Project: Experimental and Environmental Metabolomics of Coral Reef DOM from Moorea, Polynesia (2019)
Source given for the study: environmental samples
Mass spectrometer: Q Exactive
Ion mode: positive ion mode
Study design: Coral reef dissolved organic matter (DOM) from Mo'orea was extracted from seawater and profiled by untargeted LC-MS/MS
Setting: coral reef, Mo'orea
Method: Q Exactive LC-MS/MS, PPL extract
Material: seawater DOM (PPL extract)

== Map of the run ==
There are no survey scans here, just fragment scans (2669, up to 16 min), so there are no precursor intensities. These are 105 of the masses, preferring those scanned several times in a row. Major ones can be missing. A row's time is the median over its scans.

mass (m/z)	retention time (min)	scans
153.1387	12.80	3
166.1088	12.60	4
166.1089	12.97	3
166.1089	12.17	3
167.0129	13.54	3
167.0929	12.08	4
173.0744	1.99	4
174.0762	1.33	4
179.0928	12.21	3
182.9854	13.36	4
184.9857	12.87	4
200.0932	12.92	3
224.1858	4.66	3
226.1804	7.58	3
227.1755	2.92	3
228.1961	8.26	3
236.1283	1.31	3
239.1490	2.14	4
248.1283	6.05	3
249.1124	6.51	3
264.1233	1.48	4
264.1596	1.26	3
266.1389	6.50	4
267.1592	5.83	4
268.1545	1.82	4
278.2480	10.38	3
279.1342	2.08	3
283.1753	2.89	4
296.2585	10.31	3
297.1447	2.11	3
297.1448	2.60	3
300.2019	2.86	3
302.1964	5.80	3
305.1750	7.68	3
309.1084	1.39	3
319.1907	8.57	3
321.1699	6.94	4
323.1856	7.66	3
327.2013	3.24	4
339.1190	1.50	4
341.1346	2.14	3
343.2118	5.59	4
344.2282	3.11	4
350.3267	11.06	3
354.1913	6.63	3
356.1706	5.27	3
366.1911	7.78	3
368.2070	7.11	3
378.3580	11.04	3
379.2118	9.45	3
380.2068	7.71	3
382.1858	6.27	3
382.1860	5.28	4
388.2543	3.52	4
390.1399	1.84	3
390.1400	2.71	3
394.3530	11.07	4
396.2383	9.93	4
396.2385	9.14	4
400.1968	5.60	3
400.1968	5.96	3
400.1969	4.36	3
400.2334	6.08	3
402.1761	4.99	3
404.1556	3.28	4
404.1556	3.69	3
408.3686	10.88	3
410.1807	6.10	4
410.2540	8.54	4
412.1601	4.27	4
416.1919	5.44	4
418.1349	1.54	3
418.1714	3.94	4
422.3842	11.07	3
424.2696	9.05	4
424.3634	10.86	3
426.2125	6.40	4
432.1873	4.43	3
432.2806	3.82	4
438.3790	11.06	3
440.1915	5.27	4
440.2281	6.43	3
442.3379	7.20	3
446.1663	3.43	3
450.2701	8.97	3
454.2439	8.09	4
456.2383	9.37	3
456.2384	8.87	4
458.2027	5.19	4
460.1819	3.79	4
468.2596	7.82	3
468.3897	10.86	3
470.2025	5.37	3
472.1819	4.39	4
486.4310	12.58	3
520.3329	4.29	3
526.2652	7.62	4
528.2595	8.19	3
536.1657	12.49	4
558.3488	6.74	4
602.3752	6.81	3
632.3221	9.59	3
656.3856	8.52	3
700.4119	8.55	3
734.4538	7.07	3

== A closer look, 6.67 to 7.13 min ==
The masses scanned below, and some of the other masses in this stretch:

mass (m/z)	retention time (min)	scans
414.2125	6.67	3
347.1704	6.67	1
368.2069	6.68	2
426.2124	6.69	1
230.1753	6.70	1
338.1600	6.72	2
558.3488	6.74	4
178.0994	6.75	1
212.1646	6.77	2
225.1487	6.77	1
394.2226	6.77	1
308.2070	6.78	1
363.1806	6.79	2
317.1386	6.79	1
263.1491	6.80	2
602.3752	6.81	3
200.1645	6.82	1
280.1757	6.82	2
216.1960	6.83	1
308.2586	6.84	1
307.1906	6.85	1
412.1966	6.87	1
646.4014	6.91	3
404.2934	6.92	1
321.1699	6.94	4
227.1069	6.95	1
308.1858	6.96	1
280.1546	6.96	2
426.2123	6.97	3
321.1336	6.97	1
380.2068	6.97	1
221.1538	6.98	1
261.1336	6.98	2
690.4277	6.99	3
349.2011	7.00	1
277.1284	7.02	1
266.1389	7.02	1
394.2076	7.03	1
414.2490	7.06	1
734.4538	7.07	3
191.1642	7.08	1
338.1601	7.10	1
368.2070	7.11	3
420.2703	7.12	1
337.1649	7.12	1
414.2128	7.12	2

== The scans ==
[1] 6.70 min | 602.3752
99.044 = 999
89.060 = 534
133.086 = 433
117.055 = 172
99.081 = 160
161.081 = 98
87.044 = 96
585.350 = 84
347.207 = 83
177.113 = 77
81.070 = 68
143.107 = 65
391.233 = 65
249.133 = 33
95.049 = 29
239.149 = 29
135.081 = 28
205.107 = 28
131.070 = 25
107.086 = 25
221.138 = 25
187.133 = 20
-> Ion C27H56NO13+, likely [M+NH4]+ of C27H52O13; structure open. Confidence 0.98.
Assigned peaks: 585.350 = C27H53O13+ (NH3 lost); 177.113 = C8H17O4+; 161.081 = C7H13O4+; 143.107 = C8H15O2+; 133.086 = C6H13O3+; 117.055 = C5H9O3+; 99.081 = C6H11O+; 99.044 = C5H7O2+; 89.060 = C4H9O2+; 87.044 = C4H7O2+; 81.070 = C6H9+

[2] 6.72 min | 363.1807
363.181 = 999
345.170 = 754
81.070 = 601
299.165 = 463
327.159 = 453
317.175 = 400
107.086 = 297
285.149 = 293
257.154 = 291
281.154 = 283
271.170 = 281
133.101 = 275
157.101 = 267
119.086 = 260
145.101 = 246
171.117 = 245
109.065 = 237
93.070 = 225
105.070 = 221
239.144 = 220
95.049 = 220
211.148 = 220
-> Composition C20H27O6+; not identified further. Confidence 1.00.
Assigned peaks: 363.181 = C20H27O6+ (precursor); 345.170 = C20H25O5+ (H2O lost); 327.159 = C20H23O4+ (2 H2O lost); 317.175 = C19H25O4+ (CH2O2 lost); 299.165 = C19H23O3+ (CH2O2 + H2O lost); 285.149 = C18H21O3+ (C2H6O3 lost); 281.154 = C19H21O2+; 271.170 = C18H23O2+ (C2H4O4 lost); 257.154 = C17H21O2+; 239.144 = C17H19O+; 211.148 = C16H19+; 171.117 = C13H15+; 157.101 = C12H13+; 145.101 = C11H13+; 133.101 = C10H13+; 119.086 = C9H11+; 109.065 = C7H9O+; 107.086 = C8H11+; 105.070 = C8H9+; 95.049 = C6H7O+; 93.070 = C7H9+; 81.070 = C6H9+

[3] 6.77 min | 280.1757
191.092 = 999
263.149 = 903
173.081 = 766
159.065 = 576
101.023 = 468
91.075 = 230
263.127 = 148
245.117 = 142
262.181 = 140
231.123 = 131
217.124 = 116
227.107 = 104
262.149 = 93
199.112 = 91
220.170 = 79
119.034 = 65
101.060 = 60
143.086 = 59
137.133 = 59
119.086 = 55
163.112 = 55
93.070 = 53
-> Ion C12H26NO6+, likely [M+NH4]+ of C12H22O6; structure open. Confidence 0.99.
Assigned peaks: 263.149 = C12H23O6+ (NH3 lost); 231.123 = C11H19O5+; 191.092 = C8H15O5+ (C4H11NO lost); 163.112 = C11H15O+; 143.086 = C11H11+; 137.133 = C10H17+; 119.086 = C9H11+; 119.034 = C4H7O4+; 101.060 = C5H9O2+; 101.023 = C4H5O3+; 93.070 = C7H9+; 91.075 = C4H11O2+

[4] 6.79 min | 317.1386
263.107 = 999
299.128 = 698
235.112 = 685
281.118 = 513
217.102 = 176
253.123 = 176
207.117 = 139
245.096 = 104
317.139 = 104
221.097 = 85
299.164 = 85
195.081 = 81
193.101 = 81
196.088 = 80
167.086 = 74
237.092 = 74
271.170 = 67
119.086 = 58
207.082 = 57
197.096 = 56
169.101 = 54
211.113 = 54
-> Composition C18H21O5+; not identified further. Confidence 1.00.
Assigned peaks: 317.139 = C18H21O5+ (precursor); 299.128 = C18H19O4+ (H2O lost); 281.118 = C18H17O3+ (2 H2O lost); 263.107 = C18H15O2+ (3 H2O lost); 253.123 = C17H17O2+ (CH2O2 + H2O lost); 245.096 = C18H13O+; 237.092 = C16H13O2+; 235.112 = C17H15O+; 221.097 = C16H13O+; 217.102 = C17H13+; 211.113 = C15H15O+; 207.117 = C16H15+; 197.096 = C14H13O+; 195.081 = C14H11O+; 193.101 = C15H13+; 169.101 = C13H13+; 167.086 = C13H11+; 119.086 = C9H11+

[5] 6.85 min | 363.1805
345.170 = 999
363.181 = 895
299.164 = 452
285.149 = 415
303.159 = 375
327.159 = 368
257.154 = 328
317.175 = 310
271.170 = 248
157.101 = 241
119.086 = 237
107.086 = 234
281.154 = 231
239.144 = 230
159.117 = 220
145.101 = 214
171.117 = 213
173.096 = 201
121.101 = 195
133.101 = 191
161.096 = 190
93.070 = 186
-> Composition C20H27O6+; not identified further. Confidence 1.00.
Assigned peaks: 363.181 = C20H27O6+ (precursor); 345.170 = C20H25O5+ (H2O lost); 327.159 = C20H23O4+ (2 H2O lost); 317.175 = C19H25O4+ (CH2O2 lost); 303.159 = C18H23O4+ (C2H4O2 lost); 299.164 = C19H23O3+ (CH2O2 + H2O lost); 285.149 = C18H21O3+ (C2H6O3 lost); 281.154 = C19H21O2+; 271.170 = C18H23O2+ (C2H4O4 lost); 257.154 = C17H21O2+; 239.144 = C17H19O+; 173.096 = C12H13O+; 171.117 = C13H15+; 161.096 = C11H13O+; 159.117 = C12H15+; 157.101 = C12H13+; 145.101 = C11H13+; 133.101 = C10H13+; 121.101 = C9H13+; 119.086 = C9H11+; 107.086 = C8H11+; 93.070 = C7H9+

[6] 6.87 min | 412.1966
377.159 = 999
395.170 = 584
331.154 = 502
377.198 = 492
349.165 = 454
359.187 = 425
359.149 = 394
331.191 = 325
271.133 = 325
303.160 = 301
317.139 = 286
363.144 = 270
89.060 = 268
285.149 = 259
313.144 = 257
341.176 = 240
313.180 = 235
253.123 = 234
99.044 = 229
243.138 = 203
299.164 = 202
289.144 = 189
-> Ion C20H30NO8+, likely [M+NH4]+ of C20H26O8; structure open. Confidence 0.97.
Assigned peaks: 395.170 = C20H27O8+ (NH3 lost); 377.159 = C20H25O7+ (H2O + NH3 lost); 363.144 = C19H23O7+; 359.149 = C20H23O6+ (2 H2O + NH3 lost); 349.165 = C19H25O6+ (CH5NO2 lost); 331.154 = C19H23O5+; 317.139 = C18H21O5+; 313.144 = C19H21O4+; 303.160 = C18H23O4+; 299.164 = C19H23O3+; 289.144 = C17H21O4+; 285.149 = C18H21O3+; 271.133 = C17H19O3+; 253.123 = C17H17O2+; 243.138 = C16H19O2+; 99.044 = C5H7O2+; 89.060 = C4H9O2+

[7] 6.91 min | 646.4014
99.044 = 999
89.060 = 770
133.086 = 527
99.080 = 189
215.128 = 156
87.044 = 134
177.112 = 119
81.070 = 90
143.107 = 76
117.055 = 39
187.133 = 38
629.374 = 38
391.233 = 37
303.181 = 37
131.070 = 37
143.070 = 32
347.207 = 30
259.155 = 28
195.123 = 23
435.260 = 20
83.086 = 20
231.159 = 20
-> Ion C29H60NO14+, likely [M+NH4]+ of C29H56O14; structure open. Confidence 0.98.
Chance of each structure for C29H56O14 [M+NH4]+: 0.21 C#CCOCCOCCOCCOCCOCCOCCOCCOCCOCCOCCOCCOCCOCCO; 0.79 other
Assigned peaks: 215.128 = C11H19O4+; 177.112 = C8H17O4+; 143.107 = C8H15O2+; 133.086 = C6H13O3+; 99.080 = C6H11O+; 99.044 = C5H7O2+; 89.060 = C4H9O2+; 87.044 = C4H7O2+; 81.070 = C6H9+

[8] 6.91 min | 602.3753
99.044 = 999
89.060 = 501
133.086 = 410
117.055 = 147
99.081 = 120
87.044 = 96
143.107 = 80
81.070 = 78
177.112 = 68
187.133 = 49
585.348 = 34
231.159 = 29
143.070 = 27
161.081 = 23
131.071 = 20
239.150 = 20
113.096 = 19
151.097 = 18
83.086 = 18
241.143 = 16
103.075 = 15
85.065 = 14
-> Ion C27H56NO13+, likely [M+NH4]+ of C27H52O13; structure open. Confidence 0.99.
Assigned peaks: 187.133 = C10H19O3+; 177.112 = C8H17O4+; 143.107 = C8H15O2+; 133.086 = C6H13O3+; 117.055 = C5H9O3+; 99.081 = C6H11O+; 99.044 = C5H7O2+; 89.060 = C4H9O2+; 87.044 = C4H7O2+; 81.070 = C6H9+

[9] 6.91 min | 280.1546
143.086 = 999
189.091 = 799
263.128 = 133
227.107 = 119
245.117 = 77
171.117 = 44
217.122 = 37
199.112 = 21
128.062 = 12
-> Composition C15H22NO4+; not identified further. Confidence 1.00.
Assigned peaks: 263.128 = C15H19O4+ (NH3 lost); 245.117 = C15H17O3+ (H2O + NH3 lost); 227.107 = C15H15O2+ (2 H2O + NH3 lost); 189.091 = C12H13O2+ (C3H9NO2 lost); 171.117 = C13H15+; 143.086 = C11H11+

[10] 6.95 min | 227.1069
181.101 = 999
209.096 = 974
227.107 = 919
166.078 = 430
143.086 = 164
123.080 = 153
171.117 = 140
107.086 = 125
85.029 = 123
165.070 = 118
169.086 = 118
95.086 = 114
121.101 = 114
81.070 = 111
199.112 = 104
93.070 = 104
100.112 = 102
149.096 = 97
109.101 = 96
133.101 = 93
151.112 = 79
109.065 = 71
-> Composition C15H15O2+; not identified further. Confidence 1.00.
Assigned peaks: 227.107 = C15H15O2+ (precursor); 209.096 = C15H13O+ (H2O lost); 199.112 = C14H15O+ (CO lost); 181.101 = C14H13+ (CH2O2 lost); 171.117 = C13H15+ (C2O2 lost); 166.078 = C13H10+•; 165.070 = C13H9+ (C2H6O2 lost); 143.086 = C11H11+ (C4H4O2 lost); 123.080 = C8H11O+; 109.065 = C7H9O+; 107.086 = C8H11+; 95.086 = C7H11+; 93.070 = C7H9+; 85.029 = C4H5O2+; 81.070 = C6H9+

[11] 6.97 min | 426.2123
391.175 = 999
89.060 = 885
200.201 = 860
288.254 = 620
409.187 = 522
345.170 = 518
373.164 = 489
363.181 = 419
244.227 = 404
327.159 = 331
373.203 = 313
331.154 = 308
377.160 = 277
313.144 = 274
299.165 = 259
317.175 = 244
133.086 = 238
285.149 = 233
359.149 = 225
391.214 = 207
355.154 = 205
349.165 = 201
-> Composition C21H32NO8+; not identified further. Confidence 1.00.
Assigned peaks: 391.175 = C21H27O7+ (H2O + NH3 lost); 377.160 = C20H25O7+; 373.164 = C21H25O6+ (2 H2O + NH3 lost); 363.181 = C20H27O6+ (CH5NO2 lost); 359.149 = C20H23O6+; 355.154 = C21H23O5+; 349.165 = C19H25O6+ (C2H7NO2 lost); 345.170 = C20H25O5+; 331.154 = C19H23O5+; 327.159 = C20H23O4+; 317.175 = C19H25O4+; 313.144 = C19H21O4+; 299.165 = C19H23O3+; 285.149 = C18H21O3+; 200.201 = C12H26NO+; 133.086 = C6H13O3+; 89.060 = C4H9O2+

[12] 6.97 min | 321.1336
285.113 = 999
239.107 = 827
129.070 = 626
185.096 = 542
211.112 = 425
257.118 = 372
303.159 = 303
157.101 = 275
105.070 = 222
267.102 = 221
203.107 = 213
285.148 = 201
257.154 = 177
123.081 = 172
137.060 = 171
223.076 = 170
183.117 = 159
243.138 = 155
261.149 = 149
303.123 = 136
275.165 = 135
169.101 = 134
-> Composition C17H21O6+; not identified further. Confidence 1.00.
Assigned peaks: 303.123 = C17H19O5+ (H2O lost); 285.113 = C17H17O4+ (2 H2O lost); 267.102 = C17H15O3+ (3 H2O lost); 257.118 = C16H17O3+ (CH2O2 + H2O lost); 243.138 = C16H19O2+ (CH2O4 lost); 239.107 = C16H15O2+; 223.076 = C15H11O2+; 211.112 = C15H15O+; 203.107 = C13H15O2+; 185.096 = C13H13O+; 183.117 = C14H15+; 169.101 = C13H13+; 157.101 = C12H13+; 137.060 = C8H9O2+; 129.070 = C10H9+; 123.081 = C8H11O+; 105.070 = C8H9+

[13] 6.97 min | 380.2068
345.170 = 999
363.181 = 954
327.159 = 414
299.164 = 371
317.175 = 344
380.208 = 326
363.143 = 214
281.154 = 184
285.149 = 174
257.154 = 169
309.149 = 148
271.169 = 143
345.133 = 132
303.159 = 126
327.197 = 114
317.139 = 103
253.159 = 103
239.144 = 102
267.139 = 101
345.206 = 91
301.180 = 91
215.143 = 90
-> Ion C20H30NO6+, likely [M+NH4]+ of C20H26O6; structure open. Confidence 0.98.
Assigned peaks: 380.208 = C20H30NO6+ (precursor); 363.181 = C20H27O6+ (NH3 lost); 345.170 = C20H25O5+ (H2O + NH3 lost); 327.159 = C20H23O4+ (2 H2O + NH3 lost); 317.175 = C19H25O4+ (CH5NO2 lost); 317.139 = C18H21O5+; 309.149 = C20H21O3+; 303.159 = C18H23O4+ (C2H7NO2 lost); 301.180 = C19H25O3+ (CH5NO3 lost); 299.164 = C19H23O3+; 285.149 = C18H21O3+; 281.154 = C19H21O2+; 271.169 = C18H23O2+; 267.139 = C18H19O2+; 257.154 = C17H21O2+; 253.159 = C18H21O+; 239.144 = C17H19O+; 215.143 = C15H19O+

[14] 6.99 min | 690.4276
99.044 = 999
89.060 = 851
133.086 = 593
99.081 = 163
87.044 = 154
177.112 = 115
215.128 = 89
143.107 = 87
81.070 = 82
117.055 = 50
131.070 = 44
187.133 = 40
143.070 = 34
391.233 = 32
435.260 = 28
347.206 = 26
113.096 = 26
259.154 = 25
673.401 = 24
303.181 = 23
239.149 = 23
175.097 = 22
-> Ion C31H64NO15+, likely [M+NH4]+ of C31H60O15; structure open. Confidence 0.99. Class: Organooxygen compounds.
Chance of each structure for C31H60O15 [M+NH4]+: 0.19 C#CCOCCOCCOCCOCCOCCOCCOCCOCCOCCOCCOCCOCCOCCOCCO; 0.06 C=CC(=O)OCCOCCOCCOCCOCCOCCOCCOCCOCCOCCOCCOCCOCCOCC; 0.75 other
Assigned peaks: 215.128 = C11H19O4+; 187.133 = C10H19O3+; 177.112 = C8H17O4+; 143.107 = C8H15O2+; 133.086 = C6H13O3+; 131.070 = C6H11O3+; 117.055 = C5H9O3+; 99.081 = C6H11O+; 99.044 = C5H7O2+; 89.060 = C4H9O2+; 87.044 = C4H7O2+; 81.070 = C6H9+

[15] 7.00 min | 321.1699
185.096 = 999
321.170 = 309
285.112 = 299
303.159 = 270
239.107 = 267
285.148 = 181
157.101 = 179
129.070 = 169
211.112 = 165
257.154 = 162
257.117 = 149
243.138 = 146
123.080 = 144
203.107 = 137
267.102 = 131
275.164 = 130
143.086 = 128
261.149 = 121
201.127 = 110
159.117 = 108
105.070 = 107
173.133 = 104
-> Composition C18H25O5+; not identified further. Confidence 1.00.
Assigned peaks: 321.170 = C18H25O5+ (precursor); 303.159 = C18H23O4+ (H2O lost); 285.148 = C18H21O3+ (2 H2O lost); 275.164 = C17H23O3+ (CH2O2 lost); 261.149 = C16H21O3+ (C2H4O2 lost); 257.154 = C17H21O2+ (CH2O2 + H2O lost); 257.117 = C16H17O3+; 243.138 = C16H19O2+ (C2H6O3 lost); 239.107 = C16H15O2+; 211.112 = C15H15O+; 203.107 = C13H15O2+; 201.127 = C14H17O+; 185.096 = C13H13O+; 173.133 = C13H17+; 159.117 = C12H15+; 157.101 = C12H13+; 143.086 = C11H11+; 129.070 = C10H9+; 123.080 = C8H11O+; 105.070 = C8H9+

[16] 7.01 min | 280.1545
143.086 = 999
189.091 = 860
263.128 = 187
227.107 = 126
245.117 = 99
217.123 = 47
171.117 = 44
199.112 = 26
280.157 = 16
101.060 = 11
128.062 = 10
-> Ion C15H22NO4+, likely [M+NH4]+ of C15H18O4; structure open. Confidence 0.99.
Assigned peaks: 280.157 = C15H22NO4+ (precursor); 263.128 = C15H19O4+ (NH3 lost); 245.117 = C15H17O3+ (H2O + NH3 lost); 227.107 = C15H15O2+ (2 H2O + NH3 lost); 217.123 = C14H17O2+ (CH5NO2 lost); 189.091 = C12H13O2+ (C3H9NO2 lost); 171.117 = C13H15+; 143.086 = C11H11+

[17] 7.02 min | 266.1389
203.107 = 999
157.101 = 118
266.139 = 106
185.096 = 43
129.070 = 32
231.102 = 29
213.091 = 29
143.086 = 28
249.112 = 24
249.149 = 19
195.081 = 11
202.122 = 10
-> Composition C14H20NO4+; not identified further. Confidence 1.00.
Assigned peaks: 266.139 = C14H20NO4+ (precursor); 203.107 = C13H15O2+ (CH5NO2 lost); 185.096 = C13H13O+; 157.101 = C12H13+

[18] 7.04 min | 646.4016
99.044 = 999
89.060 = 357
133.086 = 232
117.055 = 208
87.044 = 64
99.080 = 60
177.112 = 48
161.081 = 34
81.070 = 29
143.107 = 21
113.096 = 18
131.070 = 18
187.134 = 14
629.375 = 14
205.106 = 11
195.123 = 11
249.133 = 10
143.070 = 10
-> Ion C29H60NO14+, likely [M+NH4]+ of C29H56O14; structure open. Confidence 0.99. Class: Carboxylic acids and derivatives.
Chance of each structure for C29H56O14 [M+NH4]+: 0.21 C#CCOCCOCCOCCOCCOCCOCCOCCOCCOCCOCCOCCOCCOCCO; 0.79 other
Assigned peaks: 177.112 = C8H17O4+; 133.086 = C6H13O3+; 117.055 = C5H9O3+; 99.080 = C6H11O+; 99.044 = C5H7O2+; 89.060 = C4H9O2+; 87.044 = C4H7O2+

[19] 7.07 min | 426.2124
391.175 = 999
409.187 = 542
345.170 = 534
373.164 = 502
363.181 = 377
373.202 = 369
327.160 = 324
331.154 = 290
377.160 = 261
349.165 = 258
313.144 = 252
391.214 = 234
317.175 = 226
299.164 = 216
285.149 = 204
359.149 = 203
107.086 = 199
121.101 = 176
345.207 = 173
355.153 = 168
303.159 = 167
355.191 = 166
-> Ion C21H32NO8+, likely [M+NH4]+ of C21H28O8; structure open. Confidence 0.98.
Assigned peaks: 409.187 = C21H29O8+ (NH3 lost); 391.175 = C21H27O7+ (H2O + NH3 lost); 377.160 = C20H25O7+; 373.164 = C21H25O6+ (2 H2O + NH3 lost); 363.181 = C20H27O6+ (CH5NO2 lost); 359.149 = C20H23O6+; 355.153 = C21H23O5+; 349.165 = C19H25O6+ (C2H7NO2 lost); 345.170 = C20H25O5+; 331.154 = C19H23O5+; 327.160 = C20H23O4+; 317.175 = C19H25O4+; 313.144 = C19H21O4+; 303.159 = C18H23O4+; 299.164 = C19H23O3+; 285.149 = C18H21O3+; 121.101 = C9H13+; 107.086 = C8H11+

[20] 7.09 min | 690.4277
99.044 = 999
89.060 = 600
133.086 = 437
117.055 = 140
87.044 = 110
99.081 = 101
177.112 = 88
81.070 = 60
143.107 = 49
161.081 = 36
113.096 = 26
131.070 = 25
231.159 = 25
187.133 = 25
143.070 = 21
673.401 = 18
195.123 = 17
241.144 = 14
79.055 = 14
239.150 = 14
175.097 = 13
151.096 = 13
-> Ion C31H64NO15+, likely [M+NH4]+ of C31H60O15; structure open. Confidence 0.99.
Chance of each structure for C31H60O15 [M+NH4]+: 0.19 C#CCOCCOCCOCCOCCOCCOCCOCCOCCOCCOCCOCCOCCOCCOCCO; 0.06 C=CC(=O)OCCOCCOCCOCCOCCOCCOCCOCCOCCOCCOCCOCCOCCOCC; 0.75 other
Assigned peaks: 177.112 = C8H17O4+; 143.107 = C8H15O2+; 133.086 = C6H13O3+; 117.055 = C5H9O3+; 99.081 = C6H11O+; 99.044 = C5H7O2+; 89.060 = C4H9O2+; 87.044 = C4H7O2+; 81.070 = C6H9+

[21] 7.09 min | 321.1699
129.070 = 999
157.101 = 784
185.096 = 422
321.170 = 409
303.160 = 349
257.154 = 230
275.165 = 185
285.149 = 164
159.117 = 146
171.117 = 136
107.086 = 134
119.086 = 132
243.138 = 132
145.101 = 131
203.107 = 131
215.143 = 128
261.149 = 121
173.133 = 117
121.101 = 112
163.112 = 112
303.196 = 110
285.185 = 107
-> Composition C18H25O5+; not identified further. Confidence 1.00.
Assigned peaks: 321.170 = C18H25O5+ (precursor); 303.160 = C18H23O4+ (H2O lost); 285.149 = C18H21O3+ (2 H2O lost); 275.165 = C17H23O3+ (CH2O2 lost); 261.149 = C16H21O3+ (C2H4O2 lost); 257.154 = C17H21O2+ (CH2O2 + H2O lost); 243.138 = C16H19O2+ (C2H6O3 lost); 215.143 = C15H19O+; 203.107 = C13H15O2+; 185.096 = C13H13O+; 173.133 = C13H17+; 171.117 = C13H15+; 163.112 = C11H15O+; 159.117 = C12H15+; 157.101 = C12H13+; 145.101 = C11H13+; 129.070 = C10H9+; 121.101 = C9H13+; 119.086 = C9H11+; 107.086 = C8H11+

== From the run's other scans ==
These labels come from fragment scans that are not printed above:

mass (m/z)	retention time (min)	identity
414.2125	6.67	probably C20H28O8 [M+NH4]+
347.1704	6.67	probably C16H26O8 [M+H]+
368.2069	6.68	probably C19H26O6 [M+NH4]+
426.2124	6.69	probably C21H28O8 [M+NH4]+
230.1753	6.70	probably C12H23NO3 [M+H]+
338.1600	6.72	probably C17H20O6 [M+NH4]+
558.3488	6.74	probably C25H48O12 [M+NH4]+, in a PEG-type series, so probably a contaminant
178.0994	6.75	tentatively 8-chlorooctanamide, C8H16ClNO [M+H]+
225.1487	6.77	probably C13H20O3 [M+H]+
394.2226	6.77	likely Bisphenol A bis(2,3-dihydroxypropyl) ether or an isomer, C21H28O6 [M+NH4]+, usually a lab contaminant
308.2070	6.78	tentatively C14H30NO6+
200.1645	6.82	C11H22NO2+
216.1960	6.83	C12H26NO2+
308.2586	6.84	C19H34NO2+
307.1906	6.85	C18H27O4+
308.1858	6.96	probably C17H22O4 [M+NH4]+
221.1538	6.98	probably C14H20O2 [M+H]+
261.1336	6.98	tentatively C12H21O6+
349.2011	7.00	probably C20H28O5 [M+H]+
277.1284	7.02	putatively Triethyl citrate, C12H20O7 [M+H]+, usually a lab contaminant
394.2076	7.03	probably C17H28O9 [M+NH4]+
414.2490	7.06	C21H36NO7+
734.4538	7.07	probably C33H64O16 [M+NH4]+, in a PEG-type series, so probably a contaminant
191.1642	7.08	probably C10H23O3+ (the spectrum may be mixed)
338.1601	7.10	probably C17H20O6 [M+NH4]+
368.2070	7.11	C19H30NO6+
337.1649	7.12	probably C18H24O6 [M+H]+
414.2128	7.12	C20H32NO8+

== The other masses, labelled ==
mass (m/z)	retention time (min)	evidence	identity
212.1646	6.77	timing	probably [M+H-H2O]+ of the molecule that gives 230.1753 (C12H23NO3)
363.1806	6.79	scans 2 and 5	C20H27O6+
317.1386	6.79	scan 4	C18H21O5+
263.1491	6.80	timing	probably [M+H]+ of the molecule that gives 280.1757 (C12H22O6)
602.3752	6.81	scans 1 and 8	probably C27H52O13 [M+NH4]+, in a PEG-type series, so probably a contaminant
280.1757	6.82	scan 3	probably C12H22O6 [M+NH4]+
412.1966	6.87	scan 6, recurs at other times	probably C20H26O8 [M+NH4]+ (perhaps background, or a peak's tail)
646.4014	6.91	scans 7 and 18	probably C29H56O14 [M+NH4]+, in a PEG-type series, so probably a contaminant
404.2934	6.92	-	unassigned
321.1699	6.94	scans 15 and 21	C18H25O5+
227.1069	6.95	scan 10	C15H15O2+
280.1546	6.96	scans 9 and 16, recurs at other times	probably C15H18O4 [M+NH4]+ (perhaps background, or a peak's tail)
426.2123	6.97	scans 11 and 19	probably C21H28O8 [M+NH4]+
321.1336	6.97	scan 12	C17H21O6+
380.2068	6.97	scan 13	probably C20H26O6 [M+NH4]+
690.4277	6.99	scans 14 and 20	probably C31H60O15 [M+NH4]+, in a PEG-type series, so probably a contaminant
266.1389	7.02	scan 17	C14H20NO4+
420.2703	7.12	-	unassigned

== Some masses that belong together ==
- At 6.70 min, 2 masses probably come from one molecule, C12H23NO3: 230.1753 [M+H]+ and 212.1646 [M+H-H2O]+.
- At 6.82 min, 2 masses probably come from one molecule, C12H22O6: 280.1757 [M+NH4]+ and 263.1491 [M+H]+.